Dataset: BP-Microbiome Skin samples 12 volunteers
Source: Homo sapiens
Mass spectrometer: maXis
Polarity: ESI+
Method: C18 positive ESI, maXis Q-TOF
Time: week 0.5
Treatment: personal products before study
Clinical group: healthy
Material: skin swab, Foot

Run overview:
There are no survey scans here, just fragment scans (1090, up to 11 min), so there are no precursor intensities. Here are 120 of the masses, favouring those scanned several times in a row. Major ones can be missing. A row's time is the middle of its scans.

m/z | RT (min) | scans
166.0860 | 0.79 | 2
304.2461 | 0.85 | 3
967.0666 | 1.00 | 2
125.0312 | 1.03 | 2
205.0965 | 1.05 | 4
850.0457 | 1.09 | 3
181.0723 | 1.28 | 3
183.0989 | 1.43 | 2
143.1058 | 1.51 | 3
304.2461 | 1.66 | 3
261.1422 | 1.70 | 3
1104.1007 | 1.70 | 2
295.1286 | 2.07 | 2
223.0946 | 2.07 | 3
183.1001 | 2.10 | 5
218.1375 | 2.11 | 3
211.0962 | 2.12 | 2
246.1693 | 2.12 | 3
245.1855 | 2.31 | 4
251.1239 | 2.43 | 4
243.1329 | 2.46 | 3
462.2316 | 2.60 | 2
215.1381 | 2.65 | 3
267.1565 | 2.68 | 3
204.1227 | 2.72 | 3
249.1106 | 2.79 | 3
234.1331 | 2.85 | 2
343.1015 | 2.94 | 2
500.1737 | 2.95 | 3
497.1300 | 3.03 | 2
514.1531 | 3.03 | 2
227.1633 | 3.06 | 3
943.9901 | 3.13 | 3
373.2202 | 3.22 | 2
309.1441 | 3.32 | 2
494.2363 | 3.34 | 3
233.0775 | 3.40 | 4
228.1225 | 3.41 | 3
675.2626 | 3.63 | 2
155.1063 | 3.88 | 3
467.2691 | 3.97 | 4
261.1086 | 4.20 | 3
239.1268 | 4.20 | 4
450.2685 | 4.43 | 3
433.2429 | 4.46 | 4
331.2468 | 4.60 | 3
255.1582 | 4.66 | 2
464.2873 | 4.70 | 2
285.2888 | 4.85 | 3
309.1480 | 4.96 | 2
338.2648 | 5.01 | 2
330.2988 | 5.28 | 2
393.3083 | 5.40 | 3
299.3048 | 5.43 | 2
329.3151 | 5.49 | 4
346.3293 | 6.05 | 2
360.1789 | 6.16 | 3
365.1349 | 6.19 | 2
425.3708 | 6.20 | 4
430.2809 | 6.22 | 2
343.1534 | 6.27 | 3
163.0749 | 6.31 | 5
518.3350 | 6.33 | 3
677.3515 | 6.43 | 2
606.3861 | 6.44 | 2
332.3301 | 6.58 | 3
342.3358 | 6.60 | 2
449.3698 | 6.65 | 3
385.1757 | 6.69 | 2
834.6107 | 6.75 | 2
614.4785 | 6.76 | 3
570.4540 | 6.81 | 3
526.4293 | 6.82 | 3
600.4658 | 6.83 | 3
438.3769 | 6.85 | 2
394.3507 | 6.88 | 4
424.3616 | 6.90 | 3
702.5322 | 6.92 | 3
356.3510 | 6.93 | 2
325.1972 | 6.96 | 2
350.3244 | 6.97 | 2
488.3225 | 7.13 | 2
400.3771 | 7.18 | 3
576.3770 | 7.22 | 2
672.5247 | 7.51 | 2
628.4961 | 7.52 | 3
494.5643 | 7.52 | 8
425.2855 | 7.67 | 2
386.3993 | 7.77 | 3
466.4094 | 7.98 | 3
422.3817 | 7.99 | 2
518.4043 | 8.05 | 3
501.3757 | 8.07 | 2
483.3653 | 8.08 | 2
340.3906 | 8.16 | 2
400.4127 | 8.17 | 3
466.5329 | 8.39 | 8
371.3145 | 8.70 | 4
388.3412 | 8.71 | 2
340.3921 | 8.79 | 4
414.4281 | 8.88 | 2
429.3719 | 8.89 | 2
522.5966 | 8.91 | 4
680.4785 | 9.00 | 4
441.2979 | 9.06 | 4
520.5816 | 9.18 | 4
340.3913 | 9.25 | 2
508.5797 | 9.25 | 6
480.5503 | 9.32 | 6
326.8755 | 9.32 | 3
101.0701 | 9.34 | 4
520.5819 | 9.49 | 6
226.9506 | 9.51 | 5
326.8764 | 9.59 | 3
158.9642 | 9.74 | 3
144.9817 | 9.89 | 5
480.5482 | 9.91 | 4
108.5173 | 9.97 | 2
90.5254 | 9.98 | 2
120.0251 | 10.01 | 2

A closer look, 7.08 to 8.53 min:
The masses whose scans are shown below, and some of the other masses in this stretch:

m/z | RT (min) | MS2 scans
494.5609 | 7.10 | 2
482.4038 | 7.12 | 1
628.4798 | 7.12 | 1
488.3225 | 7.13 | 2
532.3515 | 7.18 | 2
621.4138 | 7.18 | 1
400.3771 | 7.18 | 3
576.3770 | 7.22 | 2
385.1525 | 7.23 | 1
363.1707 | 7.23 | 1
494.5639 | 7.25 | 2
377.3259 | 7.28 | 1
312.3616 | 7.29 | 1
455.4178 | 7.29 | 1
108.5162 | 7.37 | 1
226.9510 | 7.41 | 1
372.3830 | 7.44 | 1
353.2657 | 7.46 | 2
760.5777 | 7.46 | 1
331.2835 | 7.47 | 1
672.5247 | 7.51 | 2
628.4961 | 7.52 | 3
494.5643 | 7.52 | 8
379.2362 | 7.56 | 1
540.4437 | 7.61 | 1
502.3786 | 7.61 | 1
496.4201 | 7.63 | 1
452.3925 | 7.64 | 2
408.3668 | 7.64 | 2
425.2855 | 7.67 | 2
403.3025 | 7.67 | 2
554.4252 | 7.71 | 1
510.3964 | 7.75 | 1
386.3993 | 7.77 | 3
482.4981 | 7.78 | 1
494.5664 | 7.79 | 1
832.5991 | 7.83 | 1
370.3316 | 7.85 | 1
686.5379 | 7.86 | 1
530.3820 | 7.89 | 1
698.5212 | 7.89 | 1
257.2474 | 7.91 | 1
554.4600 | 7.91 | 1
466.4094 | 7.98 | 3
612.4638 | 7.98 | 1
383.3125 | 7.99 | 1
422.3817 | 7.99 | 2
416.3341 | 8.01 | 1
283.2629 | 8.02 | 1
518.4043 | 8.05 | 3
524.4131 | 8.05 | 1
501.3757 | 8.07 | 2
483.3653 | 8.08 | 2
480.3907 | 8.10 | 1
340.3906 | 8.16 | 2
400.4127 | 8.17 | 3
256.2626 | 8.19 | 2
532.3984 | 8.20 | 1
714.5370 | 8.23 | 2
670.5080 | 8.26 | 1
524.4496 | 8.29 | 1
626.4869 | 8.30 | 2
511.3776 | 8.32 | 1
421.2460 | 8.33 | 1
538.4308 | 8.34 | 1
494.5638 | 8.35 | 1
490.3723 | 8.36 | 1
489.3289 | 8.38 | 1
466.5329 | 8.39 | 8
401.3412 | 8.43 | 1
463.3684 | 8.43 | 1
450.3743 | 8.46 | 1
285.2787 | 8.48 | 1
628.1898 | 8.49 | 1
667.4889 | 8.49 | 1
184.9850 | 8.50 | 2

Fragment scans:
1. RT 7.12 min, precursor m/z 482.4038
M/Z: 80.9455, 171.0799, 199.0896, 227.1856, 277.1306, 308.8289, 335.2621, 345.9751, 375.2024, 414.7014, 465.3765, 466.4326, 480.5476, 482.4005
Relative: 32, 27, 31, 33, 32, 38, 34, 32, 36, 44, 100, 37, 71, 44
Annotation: The ion is C25H56NO7+. This scan alone may not settle the call. Much of the strong signal is not assigned to this ion.

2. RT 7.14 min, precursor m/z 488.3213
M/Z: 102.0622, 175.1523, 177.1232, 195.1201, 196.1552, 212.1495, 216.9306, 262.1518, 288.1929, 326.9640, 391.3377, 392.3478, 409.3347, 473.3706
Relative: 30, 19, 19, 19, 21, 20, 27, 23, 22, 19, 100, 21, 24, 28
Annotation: Best ion formula, uncertain: C22H50NO8S+. This scan alone may not settle the call.

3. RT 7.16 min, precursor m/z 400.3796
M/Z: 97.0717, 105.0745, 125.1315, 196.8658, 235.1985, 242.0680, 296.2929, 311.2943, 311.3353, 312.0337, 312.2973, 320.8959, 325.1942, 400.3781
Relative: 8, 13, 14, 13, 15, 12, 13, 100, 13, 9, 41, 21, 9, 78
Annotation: Best ion formula, uncertain: C24H50NO3+.

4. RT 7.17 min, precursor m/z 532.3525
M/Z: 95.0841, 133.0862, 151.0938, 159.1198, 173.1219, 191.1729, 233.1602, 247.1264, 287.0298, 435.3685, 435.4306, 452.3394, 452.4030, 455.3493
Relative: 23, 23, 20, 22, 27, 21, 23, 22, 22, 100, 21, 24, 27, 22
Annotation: Best ion formula, uncertain: C24H54NO9S+. This scan alone may not settle the call.

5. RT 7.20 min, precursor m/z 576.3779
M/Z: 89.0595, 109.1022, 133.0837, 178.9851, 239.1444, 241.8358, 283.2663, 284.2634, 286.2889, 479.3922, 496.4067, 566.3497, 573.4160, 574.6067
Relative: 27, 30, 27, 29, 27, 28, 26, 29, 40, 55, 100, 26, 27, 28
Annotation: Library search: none. Formula: undetermined. By mass alone: 109.1022 C8H13+, 89.0595 C4H9O2+. Possible markers: 89.0595 (polyethylene glycol unit).

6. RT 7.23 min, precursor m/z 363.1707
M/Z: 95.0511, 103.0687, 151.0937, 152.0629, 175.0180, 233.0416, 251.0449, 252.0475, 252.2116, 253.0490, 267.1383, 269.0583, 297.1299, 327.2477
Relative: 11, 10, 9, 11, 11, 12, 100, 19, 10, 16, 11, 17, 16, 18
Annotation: [M+H]+ of C20H27O4P; best candidate, uncertain: 2-Ethylhexyl diphenyl phosphate, CCCCC(CC)COP(=O)(Oc1ccccc1)Oc1ccccc1.
Peak assignments:
m/z 251.0449 C12H12O4P+
Possible structures for C20H27O4P [M+H]+ (probability):
2-Ethylhexyl diphenyl phosphate, CCCCC(CC)COP(=O)(Oc1ccccc1)Oc1ccccc1, p=0.57
6-methylheptyl diphenyl phosphate, CC(C)CCCCCOP(=O)(Oc1ccccc1)Oc1ccccc1, p=0.16
something else, p=0.27

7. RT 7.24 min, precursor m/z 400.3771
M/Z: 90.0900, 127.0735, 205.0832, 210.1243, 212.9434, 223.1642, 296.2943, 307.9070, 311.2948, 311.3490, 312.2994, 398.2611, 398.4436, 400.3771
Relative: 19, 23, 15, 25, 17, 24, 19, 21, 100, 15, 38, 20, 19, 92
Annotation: Best ion formula, uncertain: C24H50NO3+. This scan alone may not settle the call.

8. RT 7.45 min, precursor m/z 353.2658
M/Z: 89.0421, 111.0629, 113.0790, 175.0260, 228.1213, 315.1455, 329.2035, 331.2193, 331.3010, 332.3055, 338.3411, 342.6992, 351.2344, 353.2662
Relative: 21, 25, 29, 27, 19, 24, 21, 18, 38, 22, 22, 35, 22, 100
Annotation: The ion is C19H38NaO4+. This ion alone may not settle the call. Much of the strong signal is not assigned to this ion.

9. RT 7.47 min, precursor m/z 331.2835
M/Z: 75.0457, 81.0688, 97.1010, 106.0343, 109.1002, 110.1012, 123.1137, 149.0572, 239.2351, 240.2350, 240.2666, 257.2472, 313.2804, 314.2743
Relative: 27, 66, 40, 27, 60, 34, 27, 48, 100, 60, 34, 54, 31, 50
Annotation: A weak lead: MG 16:0, C19H38O4, [M+H]+. Much of the strong signal is not assigned to this ion.

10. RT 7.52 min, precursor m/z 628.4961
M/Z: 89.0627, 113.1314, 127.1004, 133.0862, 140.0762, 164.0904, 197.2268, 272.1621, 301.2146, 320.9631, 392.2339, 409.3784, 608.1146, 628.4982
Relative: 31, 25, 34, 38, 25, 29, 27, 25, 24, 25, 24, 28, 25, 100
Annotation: Best ion formula, uncertain: C32H70NO10+. This scan alone may not settle the call.

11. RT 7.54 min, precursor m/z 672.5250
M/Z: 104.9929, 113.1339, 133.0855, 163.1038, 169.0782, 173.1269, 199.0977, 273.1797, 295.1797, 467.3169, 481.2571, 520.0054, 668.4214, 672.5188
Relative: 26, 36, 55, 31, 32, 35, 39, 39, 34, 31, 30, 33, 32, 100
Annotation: Best ion formula, uncertain: C34H74NO11+. This scan alone may not settle the call. Much of the strong signal is not assigned to this ion.

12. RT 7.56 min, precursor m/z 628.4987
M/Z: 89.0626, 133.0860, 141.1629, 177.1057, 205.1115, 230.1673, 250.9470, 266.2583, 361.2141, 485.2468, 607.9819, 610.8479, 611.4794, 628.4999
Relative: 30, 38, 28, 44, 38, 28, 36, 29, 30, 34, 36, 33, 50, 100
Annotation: Best ion formula, uncertain: C32H70NO10+. This scan alone may not settle the call. Much of the strong signal is not assigned to this ion.

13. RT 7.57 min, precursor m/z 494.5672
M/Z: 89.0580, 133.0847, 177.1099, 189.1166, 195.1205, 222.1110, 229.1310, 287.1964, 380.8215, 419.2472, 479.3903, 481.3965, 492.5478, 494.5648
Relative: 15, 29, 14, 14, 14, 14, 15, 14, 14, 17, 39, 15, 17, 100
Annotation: Best ion formula, uncertain: C34H72N+. This spectrum alone may not be enough to confirm it. Much of the strong signal is not assigned to this ion.

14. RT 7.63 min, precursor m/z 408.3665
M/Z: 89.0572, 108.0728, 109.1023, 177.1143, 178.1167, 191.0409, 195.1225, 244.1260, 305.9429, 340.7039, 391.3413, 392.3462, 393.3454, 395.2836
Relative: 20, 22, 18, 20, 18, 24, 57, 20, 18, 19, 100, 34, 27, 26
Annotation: Best ion formula, uncertain: C22H50NO5+. This scan alone may not settle the call.

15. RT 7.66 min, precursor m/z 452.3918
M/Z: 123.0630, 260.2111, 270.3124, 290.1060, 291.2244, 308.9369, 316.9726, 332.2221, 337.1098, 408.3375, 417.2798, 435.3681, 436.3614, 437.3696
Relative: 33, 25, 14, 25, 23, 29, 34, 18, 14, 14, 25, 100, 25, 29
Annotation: The ion is C24H54NO6+. This scan alone may not settle the call.

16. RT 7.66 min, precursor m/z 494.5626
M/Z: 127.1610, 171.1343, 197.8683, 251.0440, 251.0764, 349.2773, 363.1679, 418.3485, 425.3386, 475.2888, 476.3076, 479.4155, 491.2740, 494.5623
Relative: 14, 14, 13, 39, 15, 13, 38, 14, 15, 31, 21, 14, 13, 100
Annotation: Best ion formula, uncertain: C34H72N+. This scan alone may not settle the call. Much of the strong signal is not assigned to this ion.

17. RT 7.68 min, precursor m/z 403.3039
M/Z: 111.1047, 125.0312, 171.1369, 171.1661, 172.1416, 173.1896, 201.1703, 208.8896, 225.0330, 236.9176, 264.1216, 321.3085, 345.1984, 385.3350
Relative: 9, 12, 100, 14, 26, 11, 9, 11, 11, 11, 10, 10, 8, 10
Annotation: Best ion formula, uncertain: C22H43O6+. This scan alone may not settle the call.
Peak assignments:
m/z 171.1369 C10H19O2+
m/z 173.1896 C11H25O+

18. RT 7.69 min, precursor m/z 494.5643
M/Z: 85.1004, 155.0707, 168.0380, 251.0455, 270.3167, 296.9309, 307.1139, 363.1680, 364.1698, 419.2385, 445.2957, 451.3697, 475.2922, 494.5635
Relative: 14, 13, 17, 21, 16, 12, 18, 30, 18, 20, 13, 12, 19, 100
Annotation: Best ion formula, uncertain: C34H72N+. This scan alone may not settle the call. Much of the strong signal is not assigned to this ion.

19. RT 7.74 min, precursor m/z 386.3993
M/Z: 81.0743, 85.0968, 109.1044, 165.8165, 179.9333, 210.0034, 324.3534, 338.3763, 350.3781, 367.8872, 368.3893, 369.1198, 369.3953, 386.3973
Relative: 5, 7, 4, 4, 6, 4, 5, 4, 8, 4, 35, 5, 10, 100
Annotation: Best ion formula, uncertain: C24H52NO2+.

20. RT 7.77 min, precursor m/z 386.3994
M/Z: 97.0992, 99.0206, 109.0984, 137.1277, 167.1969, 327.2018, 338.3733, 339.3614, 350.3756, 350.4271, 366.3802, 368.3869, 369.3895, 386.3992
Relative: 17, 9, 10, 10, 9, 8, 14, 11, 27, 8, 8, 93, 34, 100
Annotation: C24H52NO2+; most likely C24H51NO2 as [M+H]+. No structure assigned.
Peak assignments:
m/z 339.3614 C23H47O+ (loss of CH5NO)
m/z 350.3756 C24H48N+ (loss of 2 H2O)
m/z 368.3869 C24H50NO+ (loss of H2O)
m/z 386.3992 C24H52NO2+ precursor

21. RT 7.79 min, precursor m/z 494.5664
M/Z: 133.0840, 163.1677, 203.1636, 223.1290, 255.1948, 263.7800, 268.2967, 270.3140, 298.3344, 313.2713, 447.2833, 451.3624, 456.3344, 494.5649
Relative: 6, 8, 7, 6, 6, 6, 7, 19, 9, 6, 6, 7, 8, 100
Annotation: Best ion formula, uncertain: C34H72N+.

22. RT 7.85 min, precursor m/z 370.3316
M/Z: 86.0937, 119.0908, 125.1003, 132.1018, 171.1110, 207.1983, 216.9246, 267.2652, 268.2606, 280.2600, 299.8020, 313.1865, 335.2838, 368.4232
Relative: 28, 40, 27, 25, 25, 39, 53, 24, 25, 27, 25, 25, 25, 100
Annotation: Best ion formula, uncertain: C22H44NO3+. Much of the strong signal is not assigned to this ion.

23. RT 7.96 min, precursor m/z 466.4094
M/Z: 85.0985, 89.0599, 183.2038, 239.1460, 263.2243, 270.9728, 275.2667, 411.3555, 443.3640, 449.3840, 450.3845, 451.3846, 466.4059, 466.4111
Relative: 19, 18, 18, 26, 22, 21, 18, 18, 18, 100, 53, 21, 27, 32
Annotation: Best ion formula, uncertain: C25H56NO6+. This scan alone may not settle the call.

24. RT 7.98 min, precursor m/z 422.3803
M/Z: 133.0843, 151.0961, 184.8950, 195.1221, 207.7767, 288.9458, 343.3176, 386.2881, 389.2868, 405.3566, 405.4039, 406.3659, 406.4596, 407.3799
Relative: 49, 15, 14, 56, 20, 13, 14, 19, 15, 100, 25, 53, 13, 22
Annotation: Best ion formula, uncertain: C23H52NO5+. This scan alone may not settle the call.

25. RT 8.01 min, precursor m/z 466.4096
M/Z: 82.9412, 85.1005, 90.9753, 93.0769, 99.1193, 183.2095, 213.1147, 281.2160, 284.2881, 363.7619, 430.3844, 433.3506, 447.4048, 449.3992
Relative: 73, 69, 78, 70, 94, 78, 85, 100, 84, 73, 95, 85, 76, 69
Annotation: Best ion formula, uncertain: C25H56NO6+. This scan alone may not settle the call. Much of the strong signal is not assigned to this ion.

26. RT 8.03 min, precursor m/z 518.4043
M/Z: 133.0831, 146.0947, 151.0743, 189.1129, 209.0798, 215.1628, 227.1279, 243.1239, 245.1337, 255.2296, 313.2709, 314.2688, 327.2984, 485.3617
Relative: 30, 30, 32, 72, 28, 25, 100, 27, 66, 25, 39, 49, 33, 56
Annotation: Best ion formula, uncertain: C28H56NO7+.
Peak assignments:
m/z 151.0743 C9H11O2+
m/z 189.1129 C9H17O4+
m/z 209.0798 C11H13O4+
m/z 215.1628 C12H23O3+
m/z 227.1279 C12H19O4+
m/z 243.1239 C12H19O5+
m/z 255.2296 C16H31O2+
m/z 313.2709 C19H37O3+
m/z 314.2688 C18H36NO3+

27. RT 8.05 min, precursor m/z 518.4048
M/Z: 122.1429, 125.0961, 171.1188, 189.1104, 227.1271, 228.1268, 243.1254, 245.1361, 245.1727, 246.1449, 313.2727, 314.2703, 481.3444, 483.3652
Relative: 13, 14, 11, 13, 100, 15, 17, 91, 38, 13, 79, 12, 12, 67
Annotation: Best ion formula, uncertain: C28H56NO7+.
Peak assignments:
m/z 125.0961 C8H13O+
m/z 189.1104 C9H17O4+
m/z 227.1271 C12H19O4+
m/z 245.1361 C12H21O5+
m/z 245.1727 C13H25O4+
m/z 313.2727 C19H37O3+
m/z 314.2703 C18H36NO3+
m/z 483.3652 C28H51O6+ (loss of H2O + NH3)

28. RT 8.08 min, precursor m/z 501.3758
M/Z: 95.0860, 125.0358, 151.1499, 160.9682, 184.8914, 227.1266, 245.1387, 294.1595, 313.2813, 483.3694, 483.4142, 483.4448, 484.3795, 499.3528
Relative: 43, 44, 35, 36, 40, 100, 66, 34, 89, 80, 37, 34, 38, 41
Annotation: Best ion formula, uncertain: C28H53O7+. This ion alone may not settle the call. Much of the strong signal is not assigned to this ion.

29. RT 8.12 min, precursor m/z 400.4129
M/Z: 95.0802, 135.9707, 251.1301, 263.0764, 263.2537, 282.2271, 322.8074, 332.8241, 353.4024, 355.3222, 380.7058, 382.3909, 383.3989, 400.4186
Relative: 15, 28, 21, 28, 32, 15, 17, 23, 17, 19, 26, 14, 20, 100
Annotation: Best ion formula, uncertain: C25H54NO2+. This scan alone may not settle the call. Much of the strong signal is not assigned to this ion.

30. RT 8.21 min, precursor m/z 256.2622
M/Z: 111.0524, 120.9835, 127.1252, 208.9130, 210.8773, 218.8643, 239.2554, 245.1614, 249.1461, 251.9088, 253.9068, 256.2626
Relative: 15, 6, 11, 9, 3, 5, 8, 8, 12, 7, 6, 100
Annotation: Best ion formula, uncertain: C16H34NO+. This scan alone may not settle the call.

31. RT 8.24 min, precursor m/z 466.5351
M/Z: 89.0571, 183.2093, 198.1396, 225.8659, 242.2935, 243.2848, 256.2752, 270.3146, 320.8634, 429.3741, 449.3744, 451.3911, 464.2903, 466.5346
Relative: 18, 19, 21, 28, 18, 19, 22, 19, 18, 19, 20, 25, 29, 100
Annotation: Best ion formula, uncertain: C32H68N+. Much of the strong signal is not assigned to this ion.

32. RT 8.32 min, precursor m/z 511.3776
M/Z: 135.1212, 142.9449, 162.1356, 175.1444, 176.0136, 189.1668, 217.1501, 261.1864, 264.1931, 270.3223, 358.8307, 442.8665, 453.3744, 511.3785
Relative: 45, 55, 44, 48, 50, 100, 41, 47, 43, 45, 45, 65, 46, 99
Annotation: Best ion formula, uncertain: C33H51O4+. This scan alone may not settle the call. Much of the strong signal is not assigned to this ion.

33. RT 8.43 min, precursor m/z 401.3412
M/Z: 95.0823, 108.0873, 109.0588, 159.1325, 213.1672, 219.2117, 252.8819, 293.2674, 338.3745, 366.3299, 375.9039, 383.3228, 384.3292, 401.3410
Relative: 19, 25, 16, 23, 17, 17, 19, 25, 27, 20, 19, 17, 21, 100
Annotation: Best ion formula, uncertain: C27H45O2+. Much of the strong signal is not assigned to this ion.

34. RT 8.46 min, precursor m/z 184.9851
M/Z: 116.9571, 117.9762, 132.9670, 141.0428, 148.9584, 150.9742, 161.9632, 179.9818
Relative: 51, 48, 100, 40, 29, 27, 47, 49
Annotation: Reads as inorganic or metal-containing ion. This scan alone may not settle the call.

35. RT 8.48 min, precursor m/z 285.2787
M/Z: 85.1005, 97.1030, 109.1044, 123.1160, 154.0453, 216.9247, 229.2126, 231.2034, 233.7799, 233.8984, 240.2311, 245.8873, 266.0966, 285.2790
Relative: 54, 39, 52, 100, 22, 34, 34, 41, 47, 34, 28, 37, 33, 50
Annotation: Best ion formula, uncertain: C18H37O2+. Much of the strong signal is not assigned to this ion.

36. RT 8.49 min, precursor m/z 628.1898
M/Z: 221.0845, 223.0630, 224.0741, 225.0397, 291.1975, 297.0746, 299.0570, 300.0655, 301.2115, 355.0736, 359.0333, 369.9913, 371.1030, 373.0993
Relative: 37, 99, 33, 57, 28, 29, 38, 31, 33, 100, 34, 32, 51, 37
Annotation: Best ion formula, uncertain: C27H34NO16+.
Peak assignments:
m/z 225.0397 C10H9O6+
m/z 297.0746 C17H13O5+
m/z 300.0655 C19H10NO3+
m/z 369.9913 C9H8NO15+
m/z 373.0993 C12H21O13+

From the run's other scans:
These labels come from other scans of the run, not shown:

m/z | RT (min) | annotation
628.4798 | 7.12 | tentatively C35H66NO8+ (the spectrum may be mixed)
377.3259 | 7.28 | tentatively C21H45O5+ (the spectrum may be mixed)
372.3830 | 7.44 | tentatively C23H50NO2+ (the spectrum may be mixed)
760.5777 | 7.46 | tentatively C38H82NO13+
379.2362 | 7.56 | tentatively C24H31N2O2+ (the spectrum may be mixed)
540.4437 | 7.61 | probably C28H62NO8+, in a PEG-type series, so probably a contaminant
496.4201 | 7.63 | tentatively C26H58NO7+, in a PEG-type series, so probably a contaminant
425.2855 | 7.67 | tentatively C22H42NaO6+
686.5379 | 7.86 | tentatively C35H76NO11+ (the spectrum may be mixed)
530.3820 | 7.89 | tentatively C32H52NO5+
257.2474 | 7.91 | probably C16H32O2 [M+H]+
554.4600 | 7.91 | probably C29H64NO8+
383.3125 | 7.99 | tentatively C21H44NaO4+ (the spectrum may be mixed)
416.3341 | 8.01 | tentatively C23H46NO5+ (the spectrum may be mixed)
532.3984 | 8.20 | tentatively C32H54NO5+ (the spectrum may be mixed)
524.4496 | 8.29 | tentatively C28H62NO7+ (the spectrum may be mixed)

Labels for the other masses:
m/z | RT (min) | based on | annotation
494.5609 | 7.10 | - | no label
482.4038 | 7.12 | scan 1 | probably C25H56NO7+ (the spectrum may be mixed), in a PEG-type series, so probably a contaminant
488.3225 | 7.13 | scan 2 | tentatively C22H50NO8S+, in a PEG-type series, so probably a contaminant
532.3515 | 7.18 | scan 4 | tentatively C24H54NO9S+, in a PEG-type series, so probably a contaminant
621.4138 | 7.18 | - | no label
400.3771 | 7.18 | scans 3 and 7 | tentatively C24H50NO3+
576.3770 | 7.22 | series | likely a PEG-type polymer or detergent, one of a series 44.026 Da apart in neutral mass
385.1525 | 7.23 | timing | probably [M+Na]+ of the molecule that gives 363.1707 (tentatively 2-Ethylhexyl diphenyl phosphate), usually a lab contaminant
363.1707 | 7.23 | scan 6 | tentatively 2-Ethylhexyl diphenyl phosphate, C20H27O4P [M+H]+, usually a lab contaminant
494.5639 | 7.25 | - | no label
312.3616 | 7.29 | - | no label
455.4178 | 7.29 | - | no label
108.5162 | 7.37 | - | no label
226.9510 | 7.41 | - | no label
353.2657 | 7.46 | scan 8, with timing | probably [M+Na]+ of the molecule that gives 331.2835 (tentatively MG 16:0)
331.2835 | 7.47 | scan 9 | tentatively MG 16:0, C19H38O4 [M+H]+ (the spectrum may be mixed)
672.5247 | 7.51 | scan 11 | tentatively C34H74NO11+ (the spectrum may be mixed), in a PEG-type series, so probably a contaminant
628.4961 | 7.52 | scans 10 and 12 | tentatively C32H70NO10+, in a PEG-type series, so probably a contaminant
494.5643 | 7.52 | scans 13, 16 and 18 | tentatively C34H72N+ (the spectrum may be mixed)
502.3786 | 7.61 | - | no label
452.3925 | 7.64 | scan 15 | probably C24H54NO6+, in a PEG-type series, so probably a contaminant
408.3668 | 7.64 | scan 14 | tentatively C22H50NO5+, in a PEG-type series, so probably a contaminant
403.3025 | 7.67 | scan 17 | tentatively C22H43O6+
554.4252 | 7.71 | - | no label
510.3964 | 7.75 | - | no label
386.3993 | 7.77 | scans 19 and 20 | probably C24H51NO2 [M+H]+
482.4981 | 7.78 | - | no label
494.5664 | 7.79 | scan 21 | tentatively C34H72N+
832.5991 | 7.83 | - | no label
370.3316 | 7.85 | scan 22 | tentatively C22H44NO3+ (the spectrum may be mixed)
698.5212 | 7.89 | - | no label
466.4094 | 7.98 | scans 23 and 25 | tentatively C25H56NO6+
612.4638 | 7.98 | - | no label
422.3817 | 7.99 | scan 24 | tentatively C23H52NO5+
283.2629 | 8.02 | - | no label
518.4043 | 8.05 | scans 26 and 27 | tentatively C28H56NO7+
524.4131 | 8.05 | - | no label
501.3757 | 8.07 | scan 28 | tentatively C28H53O7+ (the spectrum may be mixed)
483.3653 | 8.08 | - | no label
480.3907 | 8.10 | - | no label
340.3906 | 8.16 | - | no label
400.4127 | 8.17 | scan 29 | tentatively C25H54NO2+ (the spectrum may be mixed)
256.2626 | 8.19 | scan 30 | tentatively C16H34NO+
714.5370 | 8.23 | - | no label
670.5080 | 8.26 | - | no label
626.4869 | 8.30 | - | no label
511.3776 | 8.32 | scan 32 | tentatively C33H51O4+ (the spectrum may be mixed)
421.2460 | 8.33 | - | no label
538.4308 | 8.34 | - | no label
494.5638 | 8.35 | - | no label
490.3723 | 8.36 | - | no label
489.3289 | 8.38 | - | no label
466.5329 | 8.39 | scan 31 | tentatively C32H68N+ (the spectrum may be mixed)
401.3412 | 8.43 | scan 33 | tentatively C27H45O2+ (the spectrum may be mixed)
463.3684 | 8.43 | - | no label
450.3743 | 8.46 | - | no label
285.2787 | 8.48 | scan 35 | tentatively C18H37O2+ (the spectrum may be mixed)
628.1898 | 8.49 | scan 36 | tentatively C27H34NO16+
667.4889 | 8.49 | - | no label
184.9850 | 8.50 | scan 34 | probably an inorganic or metal-containing ion

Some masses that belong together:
- At 7.23 min, 2 masses probably come from one molecule, tentatively 2-Ethylhexyl diphenyl phosphate (C20H27O4P), usually a lab contaminant: 363.1707 [M+H]+ and 385.1525 [M+Na]+.
- At 7.47 min, 2 masses probably come from one molecule, tentatively MG 16:0 (C19H38O4): 331.2835 [M+H]+ and 353.2657 [M+Na]+.